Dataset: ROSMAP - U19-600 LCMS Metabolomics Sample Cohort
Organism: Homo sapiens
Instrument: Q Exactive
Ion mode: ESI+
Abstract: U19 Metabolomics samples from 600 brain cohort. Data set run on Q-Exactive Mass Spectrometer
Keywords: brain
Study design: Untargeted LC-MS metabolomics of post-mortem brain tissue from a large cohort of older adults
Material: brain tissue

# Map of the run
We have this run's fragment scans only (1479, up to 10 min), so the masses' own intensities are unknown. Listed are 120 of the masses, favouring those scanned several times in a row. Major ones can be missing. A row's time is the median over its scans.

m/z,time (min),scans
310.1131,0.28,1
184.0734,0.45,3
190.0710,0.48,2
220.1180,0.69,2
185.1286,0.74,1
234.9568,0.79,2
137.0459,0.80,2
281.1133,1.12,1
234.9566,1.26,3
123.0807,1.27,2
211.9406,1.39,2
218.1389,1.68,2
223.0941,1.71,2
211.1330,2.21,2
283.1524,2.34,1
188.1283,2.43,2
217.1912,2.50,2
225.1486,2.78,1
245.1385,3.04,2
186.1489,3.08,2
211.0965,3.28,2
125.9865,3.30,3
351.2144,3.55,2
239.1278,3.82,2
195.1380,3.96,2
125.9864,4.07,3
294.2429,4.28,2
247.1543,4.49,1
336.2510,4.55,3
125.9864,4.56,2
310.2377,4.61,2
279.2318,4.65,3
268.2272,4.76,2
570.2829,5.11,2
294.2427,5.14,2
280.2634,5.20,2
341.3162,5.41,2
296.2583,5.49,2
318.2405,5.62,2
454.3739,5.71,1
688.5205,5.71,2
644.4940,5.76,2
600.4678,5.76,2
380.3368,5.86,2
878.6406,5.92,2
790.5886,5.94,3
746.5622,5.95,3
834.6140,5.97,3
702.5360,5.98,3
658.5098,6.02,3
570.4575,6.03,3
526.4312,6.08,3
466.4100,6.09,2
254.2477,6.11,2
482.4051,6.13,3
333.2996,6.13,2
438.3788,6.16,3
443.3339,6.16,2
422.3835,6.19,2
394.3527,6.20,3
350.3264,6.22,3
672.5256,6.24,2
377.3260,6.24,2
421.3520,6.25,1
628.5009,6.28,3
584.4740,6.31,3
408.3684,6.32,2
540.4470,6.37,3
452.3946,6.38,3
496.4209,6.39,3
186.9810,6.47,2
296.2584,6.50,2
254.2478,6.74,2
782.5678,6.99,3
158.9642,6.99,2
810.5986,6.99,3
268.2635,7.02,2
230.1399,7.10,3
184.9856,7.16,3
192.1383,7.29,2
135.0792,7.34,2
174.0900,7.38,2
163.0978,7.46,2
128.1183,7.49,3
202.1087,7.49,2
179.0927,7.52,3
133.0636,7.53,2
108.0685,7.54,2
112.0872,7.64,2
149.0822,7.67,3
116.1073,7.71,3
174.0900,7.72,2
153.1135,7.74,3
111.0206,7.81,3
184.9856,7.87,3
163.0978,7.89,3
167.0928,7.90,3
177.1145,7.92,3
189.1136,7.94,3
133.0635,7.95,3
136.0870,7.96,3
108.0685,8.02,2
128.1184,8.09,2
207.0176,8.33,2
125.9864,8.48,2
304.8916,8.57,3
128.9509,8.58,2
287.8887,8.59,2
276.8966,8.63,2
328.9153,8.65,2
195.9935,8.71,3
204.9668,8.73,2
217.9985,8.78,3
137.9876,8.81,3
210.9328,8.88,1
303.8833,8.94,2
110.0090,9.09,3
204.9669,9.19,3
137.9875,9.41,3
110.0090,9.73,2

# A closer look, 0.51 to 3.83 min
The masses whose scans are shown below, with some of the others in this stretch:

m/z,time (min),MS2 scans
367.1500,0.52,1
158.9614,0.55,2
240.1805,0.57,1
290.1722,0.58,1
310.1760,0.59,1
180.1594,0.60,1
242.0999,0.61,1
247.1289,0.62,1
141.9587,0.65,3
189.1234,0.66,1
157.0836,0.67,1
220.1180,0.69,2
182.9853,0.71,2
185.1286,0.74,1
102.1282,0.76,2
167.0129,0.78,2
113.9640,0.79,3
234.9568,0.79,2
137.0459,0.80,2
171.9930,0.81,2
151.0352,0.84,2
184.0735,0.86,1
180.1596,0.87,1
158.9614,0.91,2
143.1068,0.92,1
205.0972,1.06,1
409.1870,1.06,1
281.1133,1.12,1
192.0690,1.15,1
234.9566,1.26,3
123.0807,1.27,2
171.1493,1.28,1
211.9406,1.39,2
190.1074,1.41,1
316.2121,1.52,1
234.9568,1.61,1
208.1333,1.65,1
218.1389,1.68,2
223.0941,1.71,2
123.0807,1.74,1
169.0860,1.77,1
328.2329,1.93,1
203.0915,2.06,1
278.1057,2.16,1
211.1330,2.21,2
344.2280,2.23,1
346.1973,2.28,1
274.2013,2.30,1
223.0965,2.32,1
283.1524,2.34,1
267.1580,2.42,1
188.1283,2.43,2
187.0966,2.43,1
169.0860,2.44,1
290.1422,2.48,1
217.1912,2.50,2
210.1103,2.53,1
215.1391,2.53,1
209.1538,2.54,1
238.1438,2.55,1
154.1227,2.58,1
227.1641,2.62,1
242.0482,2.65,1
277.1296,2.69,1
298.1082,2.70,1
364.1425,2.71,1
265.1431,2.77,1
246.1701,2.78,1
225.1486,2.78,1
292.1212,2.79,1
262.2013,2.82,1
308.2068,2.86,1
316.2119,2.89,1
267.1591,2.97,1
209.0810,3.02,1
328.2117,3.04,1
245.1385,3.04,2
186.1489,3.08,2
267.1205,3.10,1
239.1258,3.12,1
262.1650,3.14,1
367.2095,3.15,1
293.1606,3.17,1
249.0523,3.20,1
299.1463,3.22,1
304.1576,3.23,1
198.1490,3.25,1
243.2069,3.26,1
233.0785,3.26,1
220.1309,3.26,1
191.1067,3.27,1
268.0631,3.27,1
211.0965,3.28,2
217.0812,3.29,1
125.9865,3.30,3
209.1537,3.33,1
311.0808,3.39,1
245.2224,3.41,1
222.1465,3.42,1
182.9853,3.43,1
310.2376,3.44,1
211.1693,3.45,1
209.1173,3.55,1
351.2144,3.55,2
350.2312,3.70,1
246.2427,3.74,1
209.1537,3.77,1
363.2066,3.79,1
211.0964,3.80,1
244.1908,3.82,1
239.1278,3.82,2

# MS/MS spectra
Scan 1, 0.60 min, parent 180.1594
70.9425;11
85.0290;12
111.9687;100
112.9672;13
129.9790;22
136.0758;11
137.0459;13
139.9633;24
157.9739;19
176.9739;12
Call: Reads as inorganic or metal-containing ion. A better scan would help confirm this.

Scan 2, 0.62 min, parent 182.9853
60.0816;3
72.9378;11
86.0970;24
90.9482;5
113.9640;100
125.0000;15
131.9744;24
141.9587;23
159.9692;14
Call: Reads as inorganic or metal-containing ion.

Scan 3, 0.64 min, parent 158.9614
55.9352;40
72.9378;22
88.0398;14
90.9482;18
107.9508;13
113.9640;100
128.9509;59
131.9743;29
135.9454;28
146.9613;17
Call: Reads as salt cluster ion.

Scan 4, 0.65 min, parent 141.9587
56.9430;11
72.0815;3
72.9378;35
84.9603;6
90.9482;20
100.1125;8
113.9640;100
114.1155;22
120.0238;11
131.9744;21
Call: Reads as inorganic or metal-containing ion.

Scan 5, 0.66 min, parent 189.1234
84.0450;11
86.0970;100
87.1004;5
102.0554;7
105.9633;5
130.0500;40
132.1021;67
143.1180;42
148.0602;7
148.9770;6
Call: Mass differences fit CH2O2 to 143.1180, C3H9N to 130.0500. Likely formula C8H16N2O3 ([M+H]+, ion C8H17N2O3+). Likely class: Carboxylic acids and derivatives.

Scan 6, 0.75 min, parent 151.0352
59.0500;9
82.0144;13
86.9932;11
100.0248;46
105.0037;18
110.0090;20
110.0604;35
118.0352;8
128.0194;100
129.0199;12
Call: Reads as magnesium adduct ion (MgC5H7N2O2+). A better scan would help confirm this.

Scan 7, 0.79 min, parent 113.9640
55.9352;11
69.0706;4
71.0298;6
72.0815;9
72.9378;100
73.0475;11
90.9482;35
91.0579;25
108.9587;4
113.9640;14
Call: Reads as iron adduct ion (FeC2H4NO+).

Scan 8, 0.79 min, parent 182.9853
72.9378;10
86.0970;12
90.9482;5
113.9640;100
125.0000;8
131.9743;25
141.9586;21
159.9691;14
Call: Reads as inorganic or metal-containing ion.

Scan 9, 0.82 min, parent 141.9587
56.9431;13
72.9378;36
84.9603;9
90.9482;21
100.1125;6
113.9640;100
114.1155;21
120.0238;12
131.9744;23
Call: Reads as inorganic or metal-containing ion.

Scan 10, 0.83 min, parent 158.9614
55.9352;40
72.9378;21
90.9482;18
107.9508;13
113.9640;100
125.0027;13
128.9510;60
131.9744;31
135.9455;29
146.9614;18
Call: Reads as salt cluster ion.

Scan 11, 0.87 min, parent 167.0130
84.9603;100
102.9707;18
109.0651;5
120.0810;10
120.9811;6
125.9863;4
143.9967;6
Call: Reads as inorganic or metal-containing ion.

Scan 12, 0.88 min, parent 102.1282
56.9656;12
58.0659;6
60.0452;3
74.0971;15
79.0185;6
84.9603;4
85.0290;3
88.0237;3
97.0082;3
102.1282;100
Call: Mass differences fit C2H4 to 74.0971. [M+H]+ of C6H15N; best candidate, uncertain: Triethylamine, CCN(CC)CC.

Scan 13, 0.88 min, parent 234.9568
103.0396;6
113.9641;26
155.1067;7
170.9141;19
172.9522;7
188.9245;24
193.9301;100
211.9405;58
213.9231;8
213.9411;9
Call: Reads as inorganic or metal-containing ion.

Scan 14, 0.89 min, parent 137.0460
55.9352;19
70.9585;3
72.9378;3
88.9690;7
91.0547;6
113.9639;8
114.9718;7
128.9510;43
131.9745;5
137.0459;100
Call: Best ion formula, uncertain: C5H5N4O+. A better scan would help confirm this.

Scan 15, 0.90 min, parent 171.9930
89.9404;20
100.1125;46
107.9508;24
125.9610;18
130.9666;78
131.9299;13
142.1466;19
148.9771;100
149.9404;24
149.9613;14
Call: Reads as inorganic or metal-containing ion.

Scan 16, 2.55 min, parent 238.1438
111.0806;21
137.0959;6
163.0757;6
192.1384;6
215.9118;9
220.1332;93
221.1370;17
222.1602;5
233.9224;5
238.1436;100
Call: The ion is C13H20NO3+.

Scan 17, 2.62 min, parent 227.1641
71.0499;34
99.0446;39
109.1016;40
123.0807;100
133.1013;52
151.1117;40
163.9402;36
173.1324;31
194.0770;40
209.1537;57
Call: The ion is C13H23O3+.

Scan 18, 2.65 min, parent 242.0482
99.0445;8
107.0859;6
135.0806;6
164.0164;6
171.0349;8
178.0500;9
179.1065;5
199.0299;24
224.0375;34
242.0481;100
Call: Assigned product ions: 224.0375 C10H10NO3S+, 178.0500 C9H8NO3+, 99.0445 C5H7O2+. Likely formula C10H11NO4S ([M+H]+, ion C10H12NO4S+).

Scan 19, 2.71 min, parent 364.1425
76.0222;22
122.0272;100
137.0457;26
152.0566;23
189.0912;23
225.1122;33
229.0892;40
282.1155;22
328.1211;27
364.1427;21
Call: Likely formula C15H25NO7S ([M+H]+, ion C15H26NO7S+).

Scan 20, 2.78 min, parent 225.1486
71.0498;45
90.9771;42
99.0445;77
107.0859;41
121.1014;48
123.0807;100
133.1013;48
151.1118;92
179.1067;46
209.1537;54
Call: Peaks explained: 151.1118 C10H15O+, 123.0807 C8H11O+, 121.1014 C9H13+, 99.0445 C5H7O2+. The ion is C13H21O3+.

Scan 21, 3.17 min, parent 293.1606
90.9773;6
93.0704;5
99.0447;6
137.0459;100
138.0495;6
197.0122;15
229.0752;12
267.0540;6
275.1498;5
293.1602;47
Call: Small ions: 99.0447 C5H7O2+, 93.0704 C7H9+. Candidate ion formulas, none certain: C14H29O2S2+ 0.59. If right, neutral C14H28O2S2, [M+H]+. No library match.

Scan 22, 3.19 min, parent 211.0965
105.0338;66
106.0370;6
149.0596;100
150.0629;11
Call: [M+H]+ of C11H14O4, probably 2-(2-Hydroxyethoxy)ethyl benzoate, O=C(OCCOCCO)c1ccccc1.
Candidates for C11H14O4 [M+H]+, with the chance of each:
2-(2-Hydroxyethoxy)ethyl benzoate, O=C(OCCOCCO)c1ccccc1, p=0.76
not listed, p=0.24

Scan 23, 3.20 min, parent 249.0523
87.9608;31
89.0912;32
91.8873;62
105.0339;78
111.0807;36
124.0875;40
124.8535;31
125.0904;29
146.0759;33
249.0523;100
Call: The ion is C11H14KO4+. Another ion of the same compound would help confirm this. Much of the strong signal is not assigned to this ion.

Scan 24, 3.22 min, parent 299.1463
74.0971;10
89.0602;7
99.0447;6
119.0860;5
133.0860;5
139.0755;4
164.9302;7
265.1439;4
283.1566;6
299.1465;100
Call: The ion is C13H24NaO6+. Another ion of the same compound would help confirm this.

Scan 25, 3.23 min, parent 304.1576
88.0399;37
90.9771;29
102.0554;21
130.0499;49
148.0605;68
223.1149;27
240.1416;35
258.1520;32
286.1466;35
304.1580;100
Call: Mass differences fit H2O to 286.1466, CH2O2 to 258.1520, CH2O2 + H2O to 240.1416. Assigned product ions: 240.1416 C13H22NOS+, 148.0605 C5H10NO4+, 130.0499 C5H8NO3+, 88.0399 C3H6NO2+. Likely formula C14H25NO4S ([M+H]+, ion C14H26NO4S+).
Candidates for C14H25NO4S [M+H]+, with the chance of each:
O=C(O)CCCCCCCC=CCNC(CS)C(=O)O (in silico), p=0.12
not listed, p=0.88

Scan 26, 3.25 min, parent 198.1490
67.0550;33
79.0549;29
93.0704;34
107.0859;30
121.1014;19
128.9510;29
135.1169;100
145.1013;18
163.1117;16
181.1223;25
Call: Mass differences fit NH3 to 181.1223, H2O + NH3 to 163.1117, C3H9NO2 to 107.0859. Assigned product ions: 135.1169 C10H15+, 107.0859 C8H11+, 93.0704 C7H9+, 67.0550 C5H7+. Best ion formula, uncertain: C11H20NO2+.

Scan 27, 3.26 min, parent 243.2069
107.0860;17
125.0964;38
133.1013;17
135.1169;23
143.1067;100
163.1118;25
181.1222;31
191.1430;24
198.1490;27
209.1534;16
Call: Mass differences fit C2H7N to 198.1490. Small ions: 143.1067 C8H15O2+, 135.1169 C10H15+, 125.0964 C8H13O+, 107.0860 C8H11+. Formula: undetermined. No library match.

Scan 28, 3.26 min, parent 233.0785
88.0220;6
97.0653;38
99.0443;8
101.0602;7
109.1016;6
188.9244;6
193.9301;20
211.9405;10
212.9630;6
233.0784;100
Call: Elutes with scan 22, and the two masses fit one molecule, C11H14O4, as [M+H]+ there and [M+Na]+ here. Without that clue: Assigned product ions: 99.0443 C5H7O2+, 97.0653 C6H9O+. [M+Na]+ of C11H14O4; best candidate, uncertain: Dimethyl carbate, COC(=O)C1C2C=CC(C2)C1C(=O)OC.

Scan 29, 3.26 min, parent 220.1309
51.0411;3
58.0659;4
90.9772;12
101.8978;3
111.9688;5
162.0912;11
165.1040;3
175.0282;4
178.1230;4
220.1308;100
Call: Reads as inorganic or metal-containing ion. A better scan would help confirm this.

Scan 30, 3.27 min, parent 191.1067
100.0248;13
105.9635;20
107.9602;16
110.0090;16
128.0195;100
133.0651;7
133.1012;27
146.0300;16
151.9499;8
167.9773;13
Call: Best ion formula, uncertain: C12H15O2+. A better scan would help confirm this. Much of the strong signal is not assigned to this ion.

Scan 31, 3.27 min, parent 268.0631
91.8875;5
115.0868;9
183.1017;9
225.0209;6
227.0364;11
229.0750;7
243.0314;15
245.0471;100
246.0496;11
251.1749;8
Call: Reads as iron adduct ion (FeC11H18NO3+).

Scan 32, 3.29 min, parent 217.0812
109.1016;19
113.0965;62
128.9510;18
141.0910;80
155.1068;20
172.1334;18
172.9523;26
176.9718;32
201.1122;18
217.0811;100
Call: Formula: undetermined. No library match.

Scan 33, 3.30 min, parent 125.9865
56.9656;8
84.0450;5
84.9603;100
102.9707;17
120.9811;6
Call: Reads as calcium adduct ion (CaC3H4NO2+).

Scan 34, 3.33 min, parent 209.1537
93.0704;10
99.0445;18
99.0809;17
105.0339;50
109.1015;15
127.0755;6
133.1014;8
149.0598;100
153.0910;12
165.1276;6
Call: Mass differences fit C4H8 to 153.0910. Likely formula C13H20O2 ([M+H]+, ion C13H21O2+).

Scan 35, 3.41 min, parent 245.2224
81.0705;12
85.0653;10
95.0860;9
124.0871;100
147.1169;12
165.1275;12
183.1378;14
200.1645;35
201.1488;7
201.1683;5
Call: Mass differences fit C2H7N to 200.1645. Small ions: 85.0653 C5H9O+. Formula: undetermined. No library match.

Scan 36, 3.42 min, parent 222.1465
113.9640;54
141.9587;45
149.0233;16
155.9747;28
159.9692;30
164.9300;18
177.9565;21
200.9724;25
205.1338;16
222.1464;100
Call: The ion is C11H21NNaO2+. Another ion of the same compound would help confirm this. Much of the strong signal is not assigned to this ion.

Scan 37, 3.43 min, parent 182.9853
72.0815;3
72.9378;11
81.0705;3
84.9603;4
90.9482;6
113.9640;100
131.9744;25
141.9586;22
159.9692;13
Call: Reads as inorganic or metal-containing ion.

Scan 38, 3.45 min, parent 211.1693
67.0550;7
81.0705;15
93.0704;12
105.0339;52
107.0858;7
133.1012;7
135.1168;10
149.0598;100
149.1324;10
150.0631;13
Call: Likely formula C13H22O2 ([M+H]+, ion C13H23O2+). Much of the strong signal is not assigned to this ion.

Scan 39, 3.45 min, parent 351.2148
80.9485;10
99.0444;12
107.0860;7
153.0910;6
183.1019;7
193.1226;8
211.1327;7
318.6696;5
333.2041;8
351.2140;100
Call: Mass differences fit H2O to 333.2041. Likely formula C18H32O5 ([M+Na]+, ion C18H32NaO5+). Another ion of the same compound would help confirm this.

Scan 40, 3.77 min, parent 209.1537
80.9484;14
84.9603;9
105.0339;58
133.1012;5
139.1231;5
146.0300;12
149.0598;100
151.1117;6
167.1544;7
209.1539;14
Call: Best ion formula, uncertain: C13H21O2+. Much of the strong signal is not assigned to this ion.

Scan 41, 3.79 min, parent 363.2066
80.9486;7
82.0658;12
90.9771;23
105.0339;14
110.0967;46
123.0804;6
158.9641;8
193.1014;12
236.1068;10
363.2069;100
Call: Peaks explained: 193.1014 C15H13+, 110.0967 C7H12N+, 105.0339 C7H5O+. [M+H]+ of C23H26N2O2; best candidate, uncertain: Solifenacin, O=C(OC1CN2CCC1CC2)N1CCc2ccccc2C1c1ccccc1.
Candidates for C23H26N2O2 [M+H]+, with the chance of each:
Solifenacin, O=C(OC1CN2CCC1CC2)N1CCc2ccccc2C1c1ccccc1, p=0.63
O=C(OC1CN2CCC1CC2)C1NCc2ccccc2C1c1ccccc1, p=0.05
not listed, p=0.32

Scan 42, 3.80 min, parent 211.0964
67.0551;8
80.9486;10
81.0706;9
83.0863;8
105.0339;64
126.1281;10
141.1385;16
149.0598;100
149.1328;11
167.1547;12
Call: Likely formula C11H14O4 ([M+H]+, ion C11H15O4+).
Candidates for C11H14O4 [M+H]+, with the chance of each:
2-(2-Hydroxyethoxy)ethyl benzoate, O=C(OCCOCCO)c1ccccc1, p=0.32
not listed, p=0.68

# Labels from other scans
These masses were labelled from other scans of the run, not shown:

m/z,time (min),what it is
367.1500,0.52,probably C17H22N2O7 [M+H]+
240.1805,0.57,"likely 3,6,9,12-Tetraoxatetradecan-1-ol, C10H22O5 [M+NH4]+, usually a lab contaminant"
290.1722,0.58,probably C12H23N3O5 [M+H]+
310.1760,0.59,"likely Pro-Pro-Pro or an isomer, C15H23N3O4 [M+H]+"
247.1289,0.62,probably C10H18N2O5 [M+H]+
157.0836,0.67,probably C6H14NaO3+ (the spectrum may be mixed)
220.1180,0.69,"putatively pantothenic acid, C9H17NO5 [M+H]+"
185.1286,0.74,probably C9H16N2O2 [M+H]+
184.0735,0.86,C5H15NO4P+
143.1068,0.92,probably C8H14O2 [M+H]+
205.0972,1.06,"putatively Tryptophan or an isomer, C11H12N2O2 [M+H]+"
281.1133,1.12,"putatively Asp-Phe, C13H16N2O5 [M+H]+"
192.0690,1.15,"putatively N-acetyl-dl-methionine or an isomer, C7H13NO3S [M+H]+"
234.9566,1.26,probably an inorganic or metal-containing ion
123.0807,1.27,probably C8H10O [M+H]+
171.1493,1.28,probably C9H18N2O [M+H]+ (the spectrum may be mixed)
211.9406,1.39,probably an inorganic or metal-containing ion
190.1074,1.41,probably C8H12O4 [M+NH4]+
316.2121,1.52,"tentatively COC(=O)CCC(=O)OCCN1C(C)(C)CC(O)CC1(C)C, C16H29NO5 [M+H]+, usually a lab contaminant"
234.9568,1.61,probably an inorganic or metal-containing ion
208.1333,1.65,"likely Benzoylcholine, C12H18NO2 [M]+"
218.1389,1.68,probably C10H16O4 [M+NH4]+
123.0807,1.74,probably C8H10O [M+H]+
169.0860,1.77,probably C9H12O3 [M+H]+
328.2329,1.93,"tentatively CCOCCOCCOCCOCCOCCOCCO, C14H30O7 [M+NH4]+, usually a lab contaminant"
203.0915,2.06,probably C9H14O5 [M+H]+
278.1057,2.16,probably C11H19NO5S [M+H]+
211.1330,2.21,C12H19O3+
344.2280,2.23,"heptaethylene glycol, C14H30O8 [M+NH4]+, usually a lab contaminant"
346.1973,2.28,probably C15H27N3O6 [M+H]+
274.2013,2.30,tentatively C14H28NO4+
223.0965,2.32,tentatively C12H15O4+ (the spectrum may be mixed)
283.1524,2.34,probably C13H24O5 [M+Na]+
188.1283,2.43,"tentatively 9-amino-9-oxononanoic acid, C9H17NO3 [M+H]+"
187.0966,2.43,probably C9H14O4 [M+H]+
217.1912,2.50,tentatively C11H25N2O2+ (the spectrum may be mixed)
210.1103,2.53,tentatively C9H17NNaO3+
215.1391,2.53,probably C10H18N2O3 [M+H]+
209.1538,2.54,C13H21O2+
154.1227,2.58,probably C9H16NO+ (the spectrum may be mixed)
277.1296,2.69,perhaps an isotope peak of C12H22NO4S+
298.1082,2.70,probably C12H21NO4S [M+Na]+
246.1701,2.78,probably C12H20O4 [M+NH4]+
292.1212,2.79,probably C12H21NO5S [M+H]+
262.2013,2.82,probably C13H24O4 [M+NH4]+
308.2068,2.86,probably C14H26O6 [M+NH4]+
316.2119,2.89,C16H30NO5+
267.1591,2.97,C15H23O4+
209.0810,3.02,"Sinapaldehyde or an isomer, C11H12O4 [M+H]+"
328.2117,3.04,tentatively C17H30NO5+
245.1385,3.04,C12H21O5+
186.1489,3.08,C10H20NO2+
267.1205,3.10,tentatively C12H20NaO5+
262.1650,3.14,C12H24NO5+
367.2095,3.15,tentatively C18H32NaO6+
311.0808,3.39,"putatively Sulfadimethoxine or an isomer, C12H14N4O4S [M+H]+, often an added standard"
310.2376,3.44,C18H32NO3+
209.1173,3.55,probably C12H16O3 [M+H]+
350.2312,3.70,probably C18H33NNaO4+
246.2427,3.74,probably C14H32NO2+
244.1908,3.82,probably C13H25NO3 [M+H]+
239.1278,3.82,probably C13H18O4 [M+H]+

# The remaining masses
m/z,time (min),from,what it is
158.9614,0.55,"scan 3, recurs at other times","probably a salt cluster ion (perhaps background, or a peak's tail)"
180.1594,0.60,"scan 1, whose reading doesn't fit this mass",not assigned
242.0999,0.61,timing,probably [M+Na]+ of the molecule that gives 220.1180 (putatively pantothenic acid)
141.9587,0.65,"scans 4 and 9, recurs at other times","probably an inorganic or metal-containing ion (perhaps background, or a peak's tail)"
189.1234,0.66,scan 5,probably C8H16N2O3 [M+H]+
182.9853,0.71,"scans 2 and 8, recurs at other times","probably an inorganic or metal-containing ion (perhaps background, or a peak's tail)"
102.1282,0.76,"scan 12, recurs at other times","tentatively Triethylamine, C6H15N [M+H]+, usually a lab contaminant (perhaps background, or a peak's tail)"
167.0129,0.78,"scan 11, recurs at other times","probably an inorganic or metal-containing ion (perhaps background, or a peak's tail)"
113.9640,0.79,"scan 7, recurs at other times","probably an iron adduct ion (perhaps background, or a peak's tail)"
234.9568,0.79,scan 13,probably an inorganic or metal-containing ion
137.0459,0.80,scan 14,tentatively C5H5N4O+
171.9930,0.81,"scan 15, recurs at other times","probably an inorganic or metal-containing ion (perhaps background, or a peak's tail)"
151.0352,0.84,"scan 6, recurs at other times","probably a magnesium adduct ion (perhaps background, or a peak's tail)"
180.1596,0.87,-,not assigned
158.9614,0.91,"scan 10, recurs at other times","probably a salt cluster ion (perhaps background, or a peak's tail)"
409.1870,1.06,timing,probably [2M+H]+ of the molecule that gives 205.0972 (putatively Tryptophan or an isomer)
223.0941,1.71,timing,probably [M+Na]+ of the molecule that gives 218.1389 (C10H16O4)
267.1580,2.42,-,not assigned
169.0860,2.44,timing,probably [M+H-H2O]+ of the molecule that gives 187.0966 (C9H14O4)
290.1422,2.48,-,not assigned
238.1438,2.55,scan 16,C13H20NO3+
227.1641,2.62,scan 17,C13H23O3+
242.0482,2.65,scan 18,probably C10H11NO4S [M+H]+
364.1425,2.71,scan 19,probably C15H25NO7S [M+H]+
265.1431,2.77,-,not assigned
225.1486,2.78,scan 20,C13H21O3+
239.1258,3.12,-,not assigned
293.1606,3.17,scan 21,not assigned
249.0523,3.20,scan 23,probably C11H14KO4+ (the spectrum may be mixed)
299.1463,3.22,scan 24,probably C13H24NaO6+
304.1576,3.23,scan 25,probably C14H25NO4S [M+H]+
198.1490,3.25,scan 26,tentatively C11H20NO2+
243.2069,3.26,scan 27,not assigned
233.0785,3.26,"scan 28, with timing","tentatively Dimethyl carbate, C11H14O4 [M+Na]+, though it may just be [M+Na]+ of the molecule that gives 211.0965 (likely 2-(2-Hydroxyethoxy)ethyl benzoate), usually a lab contaminant"
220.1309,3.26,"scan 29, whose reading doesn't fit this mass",not assigned
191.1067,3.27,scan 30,tentatively C12H15O2+ (the spectrum may be mixed)
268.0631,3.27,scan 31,probably an iron adduct ion
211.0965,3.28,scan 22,"likely 2-(2-Hydroxyethoxy)ethyl benzoate, C11H14O4 [M+H]+, usually a lab contaminant"
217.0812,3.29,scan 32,not assigned
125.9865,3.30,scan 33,probably a calcium adduct ion
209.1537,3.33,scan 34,probably C13H20O2 [M+H]+
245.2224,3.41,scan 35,not assigned
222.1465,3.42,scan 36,probably C11H21NNaO2+ (the spectrum may be mixed)
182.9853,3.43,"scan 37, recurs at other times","probably an inorganic or metal-containing ion (perhaps background, or a peak's tail)"
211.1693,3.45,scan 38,probably C13H22O2 [M+H]+ (the spectrum may be mixed)
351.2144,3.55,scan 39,probably C18H32O5 [M+Na]+
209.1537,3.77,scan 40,tentatively C13H21O2+ (the spectrum may be mixed)
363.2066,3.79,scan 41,"tentatively Solifenacin, C23H26N2O2 [M+H]+"
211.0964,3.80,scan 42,probably C11H14O4 [M+H]+

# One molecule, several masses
- At 0.69 min, 2 masses probably come from one molecule, putatively pantothenic acid (C9H17NO5): 220.1180 [M+H]+ and 242.0999 [M+Na]+.
- At 1.06 min, 2 masses probably come from one molecule, putatively Tryptophan or an isomer (C11H12N2O2): 205.0972 [M+H]+ and 409.1870 [2M+H]+.
- At 1.68 min, 2 masses probably come from one molecule, C10H16O4: 218.1389 [M+NH4]+ and 223.0941 [M+Na]+.
- At 2.43 min, 2 masses probably come from one molecule, C9H14O4: 187.0966 [M+H]+ and 169.0860 [M+H-H2O]+.